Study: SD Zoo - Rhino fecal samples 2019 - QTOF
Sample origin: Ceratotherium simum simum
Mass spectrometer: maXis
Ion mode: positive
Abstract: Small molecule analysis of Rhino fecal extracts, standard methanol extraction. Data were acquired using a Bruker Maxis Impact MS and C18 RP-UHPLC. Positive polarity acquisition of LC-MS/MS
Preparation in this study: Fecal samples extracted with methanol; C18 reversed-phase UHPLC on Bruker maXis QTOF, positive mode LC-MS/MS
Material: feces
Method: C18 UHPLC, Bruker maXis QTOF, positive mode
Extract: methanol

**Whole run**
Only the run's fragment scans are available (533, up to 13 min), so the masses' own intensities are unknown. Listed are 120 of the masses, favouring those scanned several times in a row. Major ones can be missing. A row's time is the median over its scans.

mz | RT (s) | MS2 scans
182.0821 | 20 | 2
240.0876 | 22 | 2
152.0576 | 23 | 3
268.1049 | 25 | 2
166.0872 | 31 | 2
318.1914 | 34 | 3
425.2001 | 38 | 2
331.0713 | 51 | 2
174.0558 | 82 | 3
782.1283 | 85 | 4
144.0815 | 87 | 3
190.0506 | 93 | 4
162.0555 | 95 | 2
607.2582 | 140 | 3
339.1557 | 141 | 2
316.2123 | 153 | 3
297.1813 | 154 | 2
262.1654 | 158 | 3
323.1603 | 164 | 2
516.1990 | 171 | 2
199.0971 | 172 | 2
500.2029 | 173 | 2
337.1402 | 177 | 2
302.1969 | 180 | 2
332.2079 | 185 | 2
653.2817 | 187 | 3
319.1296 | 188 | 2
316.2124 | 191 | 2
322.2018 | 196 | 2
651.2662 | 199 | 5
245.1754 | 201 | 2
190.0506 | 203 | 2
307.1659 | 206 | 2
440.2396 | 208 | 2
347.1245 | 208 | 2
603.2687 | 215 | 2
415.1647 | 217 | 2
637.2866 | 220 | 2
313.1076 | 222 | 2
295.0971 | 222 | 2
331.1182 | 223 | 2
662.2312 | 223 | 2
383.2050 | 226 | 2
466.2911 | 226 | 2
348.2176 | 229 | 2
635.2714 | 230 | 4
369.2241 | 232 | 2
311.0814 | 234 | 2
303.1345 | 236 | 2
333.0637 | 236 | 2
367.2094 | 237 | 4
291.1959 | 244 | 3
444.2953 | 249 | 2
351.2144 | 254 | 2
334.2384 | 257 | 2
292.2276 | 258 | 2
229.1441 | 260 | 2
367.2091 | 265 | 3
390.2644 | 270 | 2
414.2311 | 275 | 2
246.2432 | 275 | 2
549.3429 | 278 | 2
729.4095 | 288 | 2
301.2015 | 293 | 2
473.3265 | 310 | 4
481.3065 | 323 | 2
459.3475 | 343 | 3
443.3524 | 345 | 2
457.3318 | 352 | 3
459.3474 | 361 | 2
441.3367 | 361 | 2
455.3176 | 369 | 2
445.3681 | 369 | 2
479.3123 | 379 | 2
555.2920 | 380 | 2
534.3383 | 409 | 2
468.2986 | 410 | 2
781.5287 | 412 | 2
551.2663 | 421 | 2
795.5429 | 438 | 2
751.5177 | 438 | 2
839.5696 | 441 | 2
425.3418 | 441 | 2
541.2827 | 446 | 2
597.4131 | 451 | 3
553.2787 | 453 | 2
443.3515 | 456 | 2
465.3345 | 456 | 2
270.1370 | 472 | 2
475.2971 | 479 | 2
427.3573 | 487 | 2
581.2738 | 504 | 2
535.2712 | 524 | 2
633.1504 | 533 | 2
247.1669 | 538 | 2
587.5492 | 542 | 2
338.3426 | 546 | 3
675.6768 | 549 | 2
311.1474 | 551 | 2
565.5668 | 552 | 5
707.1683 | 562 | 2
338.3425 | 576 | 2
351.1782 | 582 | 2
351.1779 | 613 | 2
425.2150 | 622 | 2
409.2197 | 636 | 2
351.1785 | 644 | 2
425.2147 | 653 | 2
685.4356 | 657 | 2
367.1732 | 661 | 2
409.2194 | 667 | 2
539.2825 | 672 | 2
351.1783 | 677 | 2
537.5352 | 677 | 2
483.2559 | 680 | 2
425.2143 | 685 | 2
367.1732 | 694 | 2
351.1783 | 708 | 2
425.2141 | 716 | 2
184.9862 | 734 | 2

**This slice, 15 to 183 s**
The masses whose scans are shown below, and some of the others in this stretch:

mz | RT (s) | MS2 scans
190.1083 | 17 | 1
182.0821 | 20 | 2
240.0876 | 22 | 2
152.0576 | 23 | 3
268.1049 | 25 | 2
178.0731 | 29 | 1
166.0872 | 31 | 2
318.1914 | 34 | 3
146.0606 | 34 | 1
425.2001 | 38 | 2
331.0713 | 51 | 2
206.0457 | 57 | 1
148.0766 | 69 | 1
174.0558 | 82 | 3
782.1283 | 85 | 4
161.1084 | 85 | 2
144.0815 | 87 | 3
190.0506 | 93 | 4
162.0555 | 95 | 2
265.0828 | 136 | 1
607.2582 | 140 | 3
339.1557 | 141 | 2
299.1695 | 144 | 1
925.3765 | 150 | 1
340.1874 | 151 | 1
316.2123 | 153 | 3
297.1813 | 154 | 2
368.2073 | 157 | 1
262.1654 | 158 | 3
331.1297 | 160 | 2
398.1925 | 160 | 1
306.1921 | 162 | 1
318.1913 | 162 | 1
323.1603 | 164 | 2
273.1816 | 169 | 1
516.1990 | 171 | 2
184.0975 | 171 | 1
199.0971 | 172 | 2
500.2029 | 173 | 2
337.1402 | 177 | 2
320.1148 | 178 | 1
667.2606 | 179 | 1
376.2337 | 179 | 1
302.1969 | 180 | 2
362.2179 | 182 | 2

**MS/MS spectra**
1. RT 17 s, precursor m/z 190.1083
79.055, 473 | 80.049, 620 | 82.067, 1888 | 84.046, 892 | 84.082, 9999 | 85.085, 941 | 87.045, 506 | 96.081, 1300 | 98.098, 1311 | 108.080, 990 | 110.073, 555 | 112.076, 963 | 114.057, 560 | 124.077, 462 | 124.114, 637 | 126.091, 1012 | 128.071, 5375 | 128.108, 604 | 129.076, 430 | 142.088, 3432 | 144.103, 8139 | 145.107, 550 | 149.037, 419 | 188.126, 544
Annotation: The ion is C8H16NO4+. Estimated probability 0.98.
Assigned peaks: 79.055 = C6H7+; 80.049 = C5H6N+; 82.067 = C5H8N+; 84.082 = C5H10N+; 87.045 = C4H7O2+; 96.081 = C6H10N+ (C2H6O4 lost); 98.098 = C6H12N+ (C2H4O4 lost); 112.076 = C6H10NO+ (C2H6O3 lost); 114.057 = C5H8NO2+ (C3H8O2 lost); 124.077 = C7H10NO+; 126.091 = C7H12NO+ (CH2O2 + H2O lost); 128.071 = C6H10NO2+ (C2H6O2 lost); 128.108 = C7H14NO+ (CH2O3 lost); 142.088 = C7H12NO2+ (CH4O2 lost); 144.103 = C7H14NO2+ (CH2O2 lost)

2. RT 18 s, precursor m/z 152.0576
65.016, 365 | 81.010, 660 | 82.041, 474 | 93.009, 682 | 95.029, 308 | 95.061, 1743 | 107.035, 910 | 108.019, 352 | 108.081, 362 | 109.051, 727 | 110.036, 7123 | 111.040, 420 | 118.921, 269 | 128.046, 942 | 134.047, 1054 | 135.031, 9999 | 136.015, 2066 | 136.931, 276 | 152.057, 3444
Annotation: Tentative: guanine (C5H5N5O, [M+H]+), Nc1nc(=O)c2[nH]cnc2[nH]1, or a close isomer.
Assigned peaks: 109.051 = C4H5N4+ (HNCO lost); 110.036 = C4H4N3O+ (CH2N2 lost); 134.047 = C5H4N5+ (H2O lost); 135.031 = C5H3N4O+ (NH3 lost); 152.057 = precursor

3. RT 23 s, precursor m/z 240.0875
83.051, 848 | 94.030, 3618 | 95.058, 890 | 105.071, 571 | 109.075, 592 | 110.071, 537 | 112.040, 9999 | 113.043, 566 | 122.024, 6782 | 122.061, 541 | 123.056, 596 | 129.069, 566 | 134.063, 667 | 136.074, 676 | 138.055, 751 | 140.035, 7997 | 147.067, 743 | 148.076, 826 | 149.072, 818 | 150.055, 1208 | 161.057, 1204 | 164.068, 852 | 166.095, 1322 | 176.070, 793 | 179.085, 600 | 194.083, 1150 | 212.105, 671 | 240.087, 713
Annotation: Ion C11H14NO5+, likely [M+H]+ of C11H13NO5; structure open. Estimated probability 0.93.
Assigned peaks: 83.051 = C5H7O+; 94.030 = C5H4NO+; 105.071 = C8H9+; 112.040 = C5H6NO2+; 122.024 = C6H4NO2+; 122.061 = C7H8NO+; 129.069 = C10H9+; 138.055 = C7H8NO2+; 140.035 = C6H6NO3+; 147.067 = C6H11O4+ (C5H3NO lost); 148.076 = C9H10NO+ (C2H4O4 lost); 150.055 = C8H8NO2+ (C3H6O3 lost); 176.070 = C10H10NO2+ (CH2O2 + H2O lost); 194.083 = C10H12NO3+ (CH2O2 lost); 240.087 = precursor

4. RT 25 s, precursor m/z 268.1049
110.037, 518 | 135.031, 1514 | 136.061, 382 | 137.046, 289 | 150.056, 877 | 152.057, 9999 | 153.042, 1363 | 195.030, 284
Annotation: Ion C10H14N5O4+, likely [M+H]+ of C10H13N5O4; structure open. Estimated probability 0.98.
Assigned peaks: 135.031 = C5H3N4O+; 150.056 = C8H8NO2+; 152.057 = C5H6N5O+; 153.042 = C5H5N4O2+

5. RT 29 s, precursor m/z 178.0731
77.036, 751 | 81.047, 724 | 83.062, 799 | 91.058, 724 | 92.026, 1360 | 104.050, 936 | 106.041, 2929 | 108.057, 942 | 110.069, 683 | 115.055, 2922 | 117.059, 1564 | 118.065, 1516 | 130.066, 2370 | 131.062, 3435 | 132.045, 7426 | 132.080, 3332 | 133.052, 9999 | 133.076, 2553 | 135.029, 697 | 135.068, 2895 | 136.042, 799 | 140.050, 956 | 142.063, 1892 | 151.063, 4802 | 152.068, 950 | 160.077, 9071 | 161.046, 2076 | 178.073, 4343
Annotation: Ion C7H8N5O+, likely [M+H]+ of C7H7N5O; structure open. Estimated probability 0.81.
Assigned peaks: 83.062 = C4H7N2+ (C3HN3O lost); 92.026 = C4H2N3+ (C3H6N2O lost); 106.041 = C5H4N3+ (C2H4N2O lost); 108.057 = C5H6N3+ (C2H2N2O lost); 133.052 = C6H5N4+ (CH3NO lost); 135.068 = C6H7N4+ (HNCO lost); 151.063 = C6H7N4O+ (HCN lost); 161.046 = C7H5N4O+ (NH3 lost); 178.073 = precursor
Ranked candidates for C7H7N5O [M+H]+: 2-Amino-4-hydroxypteridine, Cc1cnc2[nH]c(=N)nc(O)c2n1 (0.21); 2-amino-7-methylpteridin-4-ol, Cc1cnc2c(O)nc(N)nc2n1 (0.07); other (0.72)

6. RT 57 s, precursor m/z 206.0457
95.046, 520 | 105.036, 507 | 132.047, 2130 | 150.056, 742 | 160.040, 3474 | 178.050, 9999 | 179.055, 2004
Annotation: Tentatively xanthurenic acid, O=C(O)c1cc(O)c2cccc(O)c2n1 (C10H7NO4, [M+H]+). Estimated probability 0.66.
Assigned peaks: 132.047 = C8H6NO+ (C2H2O3 lost); 150.056 = C8H8NO2+ (C2O2 lost); 160.040 = C9H6NO2+ (CH2O2 lost); 178.050 = C9H8NO3+ (CO lost)
Ranked candidates for C10H7NO4 [M+H]+: xanthurenic acid, O=C(O)c1cc(O)c2cccc(O)c2n1 (0.66); 6-hydroxykynurenic acid, O=C(O)c1cc(=O)c2cc(O)ccc2[nH]1 (0.04); other (0.30)

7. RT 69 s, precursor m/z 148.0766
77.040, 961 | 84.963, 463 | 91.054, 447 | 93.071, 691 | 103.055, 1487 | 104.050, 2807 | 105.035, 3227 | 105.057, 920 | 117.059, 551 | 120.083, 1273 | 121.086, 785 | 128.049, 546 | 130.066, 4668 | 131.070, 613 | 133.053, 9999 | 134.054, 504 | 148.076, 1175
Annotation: [M+H]+, C9H9NO, CC1C(=O)Nc2ccccc21, 3-methyl-2-oxindole [level 2] Could also be Cc1c(O)[nH]c2ccccc12.
Assigned peaks: 77.040 = C6H5+ (C3H5NO lost); 91.054 = C7H7+ (C2H3NO lost); 93.071 = C7H9+ (C2HNO lost); 103.055 = C8H7+ (CH3NO lost); 104.050 = C7H6N+ (C2H4O lost); 105.035 = C7H5O+ (C2H5N lost); 130.066 = C9H8N+ (H2O lost); 148.076 = precursor

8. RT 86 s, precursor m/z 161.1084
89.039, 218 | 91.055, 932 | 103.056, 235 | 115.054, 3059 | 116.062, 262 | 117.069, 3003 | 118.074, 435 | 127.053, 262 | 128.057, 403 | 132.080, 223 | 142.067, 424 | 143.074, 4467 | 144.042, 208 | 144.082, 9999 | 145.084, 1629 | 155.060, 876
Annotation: The ion is C10H13N2+. Estimated probability 1.00.
Assigned peaks: 91.055 = C7H7+ (C3H6N2 lost); 115.054 = C9H7+ (CH6N2 lost); 117.069 = C9H9+ (CH4N2 lost); 144.082 = C10H10N+ (NH3 lost)

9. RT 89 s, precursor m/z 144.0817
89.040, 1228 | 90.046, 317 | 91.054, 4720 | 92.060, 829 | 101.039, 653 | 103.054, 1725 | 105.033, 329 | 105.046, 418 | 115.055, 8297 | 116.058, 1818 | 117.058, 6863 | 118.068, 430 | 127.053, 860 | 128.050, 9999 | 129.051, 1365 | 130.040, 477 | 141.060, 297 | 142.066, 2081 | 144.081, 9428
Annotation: The ion is C10H10N+. Estimated probability 1.00. Class: Indoles and derivatives.
Assigned peaks: 89.040 = C7H5+ (C3H5N lost); 91.054 = C7H7+ (C3H3N lost); 101.039 = C8H5+ (C2H5N lost); 103.054 = C8H7+ (C2H3N lost); 115.055 = C9H7+ (CH3N lost); 127.053 = C10H7+ (NH3 lost); 128.050 = C9H6N+ (CH4 lost); 144.081 = precursor

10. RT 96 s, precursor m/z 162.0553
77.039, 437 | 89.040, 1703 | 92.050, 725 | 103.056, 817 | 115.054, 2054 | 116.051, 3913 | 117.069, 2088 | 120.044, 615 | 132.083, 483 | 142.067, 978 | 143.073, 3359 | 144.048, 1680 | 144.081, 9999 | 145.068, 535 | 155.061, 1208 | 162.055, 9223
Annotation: The ion is C9H8NO2+. Possibly formed in the source.

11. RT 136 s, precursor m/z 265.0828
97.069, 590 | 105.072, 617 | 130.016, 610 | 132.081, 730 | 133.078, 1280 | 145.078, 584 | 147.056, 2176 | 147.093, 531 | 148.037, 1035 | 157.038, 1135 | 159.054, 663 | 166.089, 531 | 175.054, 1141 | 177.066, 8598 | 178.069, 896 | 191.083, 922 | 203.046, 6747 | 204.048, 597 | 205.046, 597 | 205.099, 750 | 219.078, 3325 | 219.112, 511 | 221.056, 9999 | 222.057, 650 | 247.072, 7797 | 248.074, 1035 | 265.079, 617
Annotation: Ion C12H13N2O5+, likely [M+H]+ of C12H12N2O5; structure open. Estimated probability 0.97.
Assigned peaks: 105.072 = C8H9+; 130.016 = C4H4NO4+; 132.081 = C9H10N+; 133.078 = C8H9N2+; 145.078 = C9H9N2+; 147.056 = C8H7N2O+; 147.093 = C9H11N2+; 166.089 = C9H12NO2+ (C3HNO3 lost); 177.066 = C9H9N2O2+ (C3H4O3 lost); 191.083 = C10H11N2O2+ (C2H2O3 lost); 203.046 = C10H7N2O3+ (C2H6O2 lost); 219.078 = C11H11N2O3+ (CH2O2 lost); 221.056 = C10H9N2O4+ (C2H4O lost); 247.072 = C12H11N2O4+ (H2O lost)
Ranked candidates for C12H12N2O5 [M+H]+: temodox, Cc1c(C(=O)OCCO)[n+]([O-])c2ccccc2[n+]1[O-] (0.45); other (0.55)

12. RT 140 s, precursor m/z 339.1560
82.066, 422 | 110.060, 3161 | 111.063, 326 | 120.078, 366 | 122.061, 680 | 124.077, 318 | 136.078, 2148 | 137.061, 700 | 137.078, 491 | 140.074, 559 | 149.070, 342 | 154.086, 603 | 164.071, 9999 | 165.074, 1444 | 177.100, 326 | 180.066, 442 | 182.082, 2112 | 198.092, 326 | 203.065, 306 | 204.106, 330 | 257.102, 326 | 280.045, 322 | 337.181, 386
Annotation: Tentative composition C16H23N2O6+. Estimated probability 0.80.
Assigned peaks: 82.066 = C5H8N+; 110.060 = C6H8NO+; 122.061 = C7H8NO+; 136.078 = C8H10NO+; 137.061 = C8H9O2+; 154.086 = C8H12NO2+; 164.071 = C9H10NO2+; 180.066 = C9H10NO3+; 182.082 = C9H12NO3+

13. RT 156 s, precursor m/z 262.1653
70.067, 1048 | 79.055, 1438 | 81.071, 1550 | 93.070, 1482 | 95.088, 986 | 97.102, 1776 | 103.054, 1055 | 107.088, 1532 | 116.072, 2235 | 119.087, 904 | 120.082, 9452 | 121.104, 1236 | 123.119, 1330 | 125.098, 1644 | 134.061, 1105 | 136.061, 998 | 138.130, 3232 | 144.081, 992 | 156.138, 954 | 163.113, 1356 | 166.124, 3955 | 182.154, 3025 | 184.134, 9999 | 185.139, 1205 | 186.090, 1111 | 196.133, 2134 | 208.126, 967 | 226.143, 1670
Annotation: Ion C12H24NO5+, likely [M+H]+ of C12H23NO5; structure open. Estimated probability 0.85.
Assigned peaks: 70.067 = C4H8N+; 79.055 = C6H7+; 81.071 = C6H9+; 93.070 = C7H9+; 97.102 = C7H13+; 103.054 = C8H7+; 107.088 = C8H11+; 116.072 = C5H10NO2+; 119.087 = C9H11+; 120.082 = C8H10N+; 123.119 = C9H15+; 125.098 = C8H13O+; 134.061 = C8H8NO+; 136.061 = C4H10NO4+; 138.130 = C9H16N+; 144.081 = C10H10N+; 156.138 = C9H18NO+; 163.113 = C11H15O+; 166.124 = C10H16NO+; 182.154 = C11H20NO+ (CH4O4 lost); 184.134 = C10H18NO2+ (C2H6O3 lost); 196.133 = C11H18NO2+; 226.143 = C12H20NO3+ (2 H2O lost)

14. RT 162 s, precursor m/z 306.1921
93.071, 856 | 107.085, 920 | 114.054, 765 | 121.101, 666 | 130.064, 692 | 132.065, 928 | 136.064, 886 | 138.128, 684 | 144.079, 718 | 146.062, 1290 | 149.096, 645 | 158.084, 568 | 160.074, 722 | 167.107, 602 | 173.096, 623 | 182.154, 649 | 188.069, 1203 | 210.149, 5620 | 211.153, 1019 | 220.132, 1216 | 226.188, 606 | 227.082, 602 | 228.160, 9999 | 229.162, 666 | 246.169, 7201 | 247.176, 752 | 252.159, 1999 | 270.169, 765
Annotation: Ion C14H28NO6+, likely [M+H]+ of C14H27NO6; structure open. Estimated probability 0.93.
Assigned peaks: 93.071 = C7H9+; 107.085 = C8H11+; 114.054 = C5H8NO2+; 121.101 = C9H13+; 132.065 = C5H10NO3+; 138.128 = C9H16N+; 146.062 = C9H8NO+; 149.096 = C10H13O+; 167.107 = C10H15O2+; 173.096 = C12H13O+; 182.154 = C11H20NO+; 210.149 = C12H20NO2+; 228.160 = C12H22NO3+ (C2H6O3 lost); 246.169 = C12H24NO4+ (C2H4O2 lost); 252.159 = C14H22NO3+ (3 H2O lost); 270.169 = C14H24NO4+ (2 H2O lost)

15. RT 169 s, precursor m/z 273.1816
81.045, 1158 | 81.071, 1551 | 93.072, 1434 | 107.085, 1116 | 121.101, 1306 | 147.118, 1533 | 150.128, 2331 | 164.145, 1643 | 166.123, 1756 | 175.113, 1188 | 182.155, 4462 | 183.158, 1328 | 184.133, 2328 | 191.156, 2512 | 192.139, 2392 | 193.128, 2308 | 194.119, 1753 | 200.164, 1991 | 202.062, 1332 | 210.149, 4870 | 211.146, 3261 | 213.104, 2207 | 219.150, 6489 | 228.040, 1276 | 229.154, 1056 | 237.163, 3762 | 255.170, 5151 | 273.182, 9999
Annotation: Tentative composition C13H25N2O4+. Estimated probability 0.74.
Assigned peaks: 81.045 = C4H5N2+; 81.071 = C6H9+; 107.085 = C8H11+; 121.101 = C9H13+; 147.118 = C11H15+; 150.128 = C10H16N+; 164.145 = C11H18N+; 166.123 = C10H16NO+; 175.113 = C12H15O+; 182.155 = C11H20NO+ (C2H5NO3 lost); 184.133 = C10H18NO2+ (C3H7NO2 lost); 191.156 = C12H19N2+; 192.139 = C12H18NO+; 194.119 = C11H16NO2+; 200.164 = C11H22NO2+ (C2H3NO2 lost); 210.149 = C12H20NO2+ (CH5NO2 lost); 211.146 = C11H19N2O2+ (C2H6O2 lost); 219.150 = C13H19N2O+ (3 H2O lost); 229.154 = C11H21N2O3+ (C2H4O lost); 237.163 = C13H21N2O2+ (2 H2O lost); 255.170 = C13H23N2O3+ (H2O lost); 273.182 = precursor

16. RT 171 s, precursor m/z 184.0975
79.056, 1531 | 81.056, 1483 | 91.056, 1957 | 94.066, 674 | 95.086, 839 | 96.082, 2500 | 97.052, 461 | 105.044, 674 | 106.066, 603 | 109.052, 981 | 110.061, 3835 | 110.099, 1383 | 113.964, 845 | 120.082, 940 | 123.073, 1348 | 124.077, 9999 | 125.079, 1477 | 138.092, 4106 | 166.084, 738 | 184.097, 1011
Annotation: Ion C9H14NO3+, likely [M+H]+ of C9H13NO3; structure open. Estimated probability 0.95.
Assigned peaks: 79.056 = C6H7+; 94.066 = C6H8N+ (C3H6O3 lost); 95.086 = C7H11+ (C2H3NO3 lost); 96.082 = C6H10N+ (C3H4O3 lost); 106.066 = C7H8N+ (C2H6O3 lost); 110.061 = C6H8NO+ (C3H6O2 lost); 120.082 = C8H10N+ (CH2O2 + H2O lost); 124.077 = C7H10NO+ (C2H4O2 lost); 138.092 = C8H12NO+ (CH2O2 lost); 184.097 = precursor

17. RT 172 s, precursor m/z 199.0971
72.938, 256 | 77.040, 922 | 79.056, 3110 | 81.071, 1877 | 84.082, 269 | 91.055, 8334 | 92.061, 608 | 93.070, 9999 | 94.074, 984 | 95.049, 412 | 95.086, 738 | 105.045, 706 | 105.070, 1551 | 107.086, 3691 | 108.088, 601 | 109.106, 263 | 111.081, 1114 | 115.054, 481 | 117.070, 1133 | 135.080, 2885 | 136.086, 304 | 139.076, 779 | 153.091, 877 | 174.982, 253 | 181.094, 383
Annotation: Ion C10H15O4+, likely [M+H]+ of C10H14O4; structure open. Estimated probability 0.98.
Assigned peaks: 77.040 = C6H5+; 79.056 = C6H7+; 81.071 = C6H9+; 91.055 = C7H7+; 93.070 = C7H9+; 95.049 = C6H7O+; 95.086 = C7H11+; 105.070 = C8H9+ (C2H6O4 lost); 107.086 = C8H11+ (C2H4O4 lost); 111.081 = C7H11O+ (C3H4O3 lost); 115.054 = C9H7+; 117.070 = C9H9+; 135.080 = C9H11O+ (CH2O2 + H2O lost); 139.076 = C8H11O2+ (C2H4O2 lost); 153.091 = C9H13O2+ (CH2O2 lost)

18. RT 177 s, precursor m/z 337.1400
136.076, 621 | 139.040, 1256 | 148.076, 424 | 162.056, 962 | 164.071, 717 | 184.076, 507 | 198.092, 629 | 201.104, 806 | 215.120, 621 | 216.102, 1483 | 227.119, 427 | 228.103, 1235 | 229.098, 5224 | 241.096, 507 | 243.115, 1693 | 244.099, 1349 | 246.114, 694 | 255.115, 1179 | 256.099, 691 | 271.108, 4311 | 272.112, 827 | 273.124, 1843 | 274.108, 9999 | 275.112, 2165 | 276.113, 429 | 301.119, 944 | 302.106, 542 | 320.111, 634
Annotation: Ion C16H21N2O6+, likely [M+H]+ of C16H20N2O6; structure open. Estimated probability 0.81.
Assigned peaks: 136.076 = C8H10NO+; 139.040 = C7H7O3+; 148.076 = C9H10NO+; 162.056 = C9H8NO2+; 164.071 = C9H10NO2+; 184.076 = C12H10NO+; 198.092 = C13H12NO+; 201.104 = C12H13N2O+; 215.120 = C13H15N2O+; 216.102 = C13H14NO2+; 227.119 = C14H15N2O+; 228.103 = C14H14NO2+; 229.098 = C13H13N2O2+; 243.115 = C14H15N2O2+ (C2H6O4 lost); 244.099 = C14H14NO3+ (C2H7NO3 lost); 246.114 = C14H16NO3+ (C2H5NO3 lost); 255.115 = C15H15N2O2+; 256.099 = C15H14NO3+; 271.108 = C15H15N2O3+; 273.124 = C15H17N2O3+ (CH2O2 + H2O lost); 274.108 = C15H16NO4+ (CH5NO2 lost); 301.119 = C16H17N2O4+ (2 H2O lost); 302.106 = C16H16NO5+ (H2O + NH3 lost)

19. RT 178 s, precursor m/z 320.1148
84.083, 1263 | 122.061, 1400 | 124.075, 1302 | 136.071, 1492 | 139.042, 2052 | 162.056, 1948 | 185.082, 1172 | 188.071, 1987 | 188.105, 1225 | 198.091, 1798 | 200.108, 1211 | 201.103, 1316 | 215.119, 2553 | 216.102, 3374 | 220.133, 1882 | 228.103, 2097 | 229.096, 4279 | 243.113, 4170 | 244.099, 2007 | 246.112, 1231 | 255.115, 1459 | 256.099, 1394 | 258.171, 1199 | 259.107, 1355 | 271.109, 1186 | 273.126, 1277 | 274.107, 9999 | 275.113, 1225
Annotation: Comes out with scan 18, and together they fit one molecule, C16H20N2O6, as [M+H]+ there and [M+H-NH3]+ here. So this ion is probably C16H18NO6+.
Assigned peaks: 122.061 = C7H8NO+; 124.075 = C7H10NO+; 162.056 = C9H8NO2+; 185.082 = C9H13O4+; 188.071 = C11H10NO2+; 198.091 = C13H12NO+; 200.108 = C13H14NO+; 216.102 = C13H14NO2+; 220.133 = C13H18NO2+ (C3O4 lost); 228.103 = C14H14NO2+ (C2H4O4 lost); 244.099 = C14H14NO3+ (C2H4O3 lost); 246.112 = C14H16NO3+ (C2H2O3 lost); 256.099 = C15H14NO3+ (CH2O2 + H2O lost); 274.107 = C15H16NO4+ (CH2O2 lost)

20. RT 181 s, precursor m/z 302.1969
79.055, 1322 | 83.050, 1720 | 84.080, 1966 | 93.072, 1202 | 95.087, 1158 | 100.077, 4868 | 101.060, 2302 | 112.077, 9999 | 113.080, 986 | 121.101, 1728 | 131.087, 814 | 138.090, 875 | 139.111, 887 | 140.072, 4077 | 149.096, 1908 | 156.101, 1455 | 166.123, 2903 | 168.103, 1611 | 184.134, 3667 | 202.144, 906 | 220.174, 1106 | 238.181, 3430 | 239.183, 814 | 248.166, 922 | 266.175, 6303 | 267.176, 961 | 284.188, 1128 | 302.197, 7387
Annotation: The ion is C15H28NO5+. Estimated probability 0.92.
Assigned peaks: 79.055 = C6H7+; 83.050 = C5H7O+; 84.080 = C5H10N+; 93.072 = C7H9+; 95.087 = C7H11+; 100.077 = C5H10NO+; 101.060 = C5H9O2+; 112.077 = C6H10NO+; 121.101 = C9H13+; 131.087 = C10H11+; 139.111 = C9H15O+; 140.072 = C7H10NO2+; 149.096 = C10H13O+; 156.101 = C8H14NO2+; 166.123 = C10H16NO+; 168.103 = C9H14NO2+; 184.134 = C10H18NO2+; 202.144 = C10H20NO3+; 238.181 = C14H24NO2+ (CH2O2 + H2O lost); 248.166 = C15H22NO2+ (3 H2O lost); 266.175 = C15H24NO3+ (2 H2O lost); 284.188 = C15H26NO4+ (H2O lost); 302.197 = precursor

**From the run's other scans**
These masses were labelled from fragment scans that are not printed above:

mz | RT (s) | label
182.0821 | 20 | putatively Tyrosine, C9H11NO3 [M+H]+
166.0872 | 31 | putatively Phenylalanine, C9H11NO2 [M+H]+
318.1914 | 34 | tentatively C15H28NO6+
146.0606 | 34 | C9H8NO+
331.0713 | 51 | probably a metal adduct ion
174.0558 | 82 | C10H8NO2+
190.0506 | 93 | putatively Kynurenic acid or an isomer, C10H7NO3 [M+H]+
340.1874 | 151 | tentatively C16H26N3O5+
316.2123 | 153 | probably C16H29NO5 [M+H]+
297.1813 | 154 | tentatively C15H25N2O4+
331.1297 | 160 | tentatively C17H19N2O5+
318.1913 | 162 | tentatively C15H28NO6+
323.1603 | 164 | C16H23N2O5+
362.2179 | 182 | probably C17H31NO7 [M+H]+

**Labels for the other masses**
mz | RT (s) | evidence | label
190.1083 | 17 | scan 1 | C8H16NO4+
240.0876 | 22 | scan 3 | probably C11H13NO5 [M+H]+
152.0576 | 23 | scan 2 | tentatively guanine or an isomer, C5H5N5O [M+H]+
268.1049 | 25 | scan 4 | probably C10H13N5O4 [M+H]+
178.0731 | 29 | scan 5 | probably C7H7N5O [M+H]+
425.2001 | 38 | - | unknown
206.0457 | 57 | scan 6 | tentatively xanthurenic acid, C10H7NO4 [M+H]+
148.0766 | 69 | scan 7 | putatively 3-methyl-2-oxindole or an isomer, C9H9NO [M+H]+
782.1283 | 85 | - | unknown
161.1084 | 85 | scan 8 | C10H13N2+
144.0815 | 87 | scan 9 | C10H10N+
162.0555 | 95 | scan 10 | probably C9H8NO2+
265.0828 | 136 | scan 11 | probably C12H12N2O5 [M+H]+
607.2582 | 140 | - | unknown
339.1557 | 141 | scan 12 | tentatively C16H23N2O6+
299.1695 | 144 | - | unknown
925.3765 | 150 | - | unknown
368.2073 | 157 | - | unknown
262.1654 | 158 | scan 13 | probably C12H23NO5 [M+H]+
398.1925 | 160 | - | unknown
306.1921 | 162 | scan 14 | probably C14H27NO6 [M+H]+
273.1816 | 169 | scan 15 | tentatively C13H25N2O4+
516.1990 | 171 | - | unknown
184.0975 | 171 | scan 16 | probably C9H13NO3 [M+H]+
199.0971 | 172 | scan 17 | probably C10H14O4 [M+H]+
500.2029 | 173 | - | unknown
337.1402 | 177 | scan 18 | probably C16H20N2O6 [M+H]+
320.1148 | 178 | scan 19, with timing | probably [M+H-NH3]+ of the molecule that gives 337.1402 (C16H20N2O6)
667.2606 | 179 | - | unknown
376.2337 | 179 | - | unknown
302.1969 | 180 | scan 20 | C15H28NO5+

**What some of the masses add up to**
- At 177 s, 2 masses probably come from one molecule, C16H20N2O6: 337.1402 [M+H]+ and 320.1148 [M+H-NH3]+.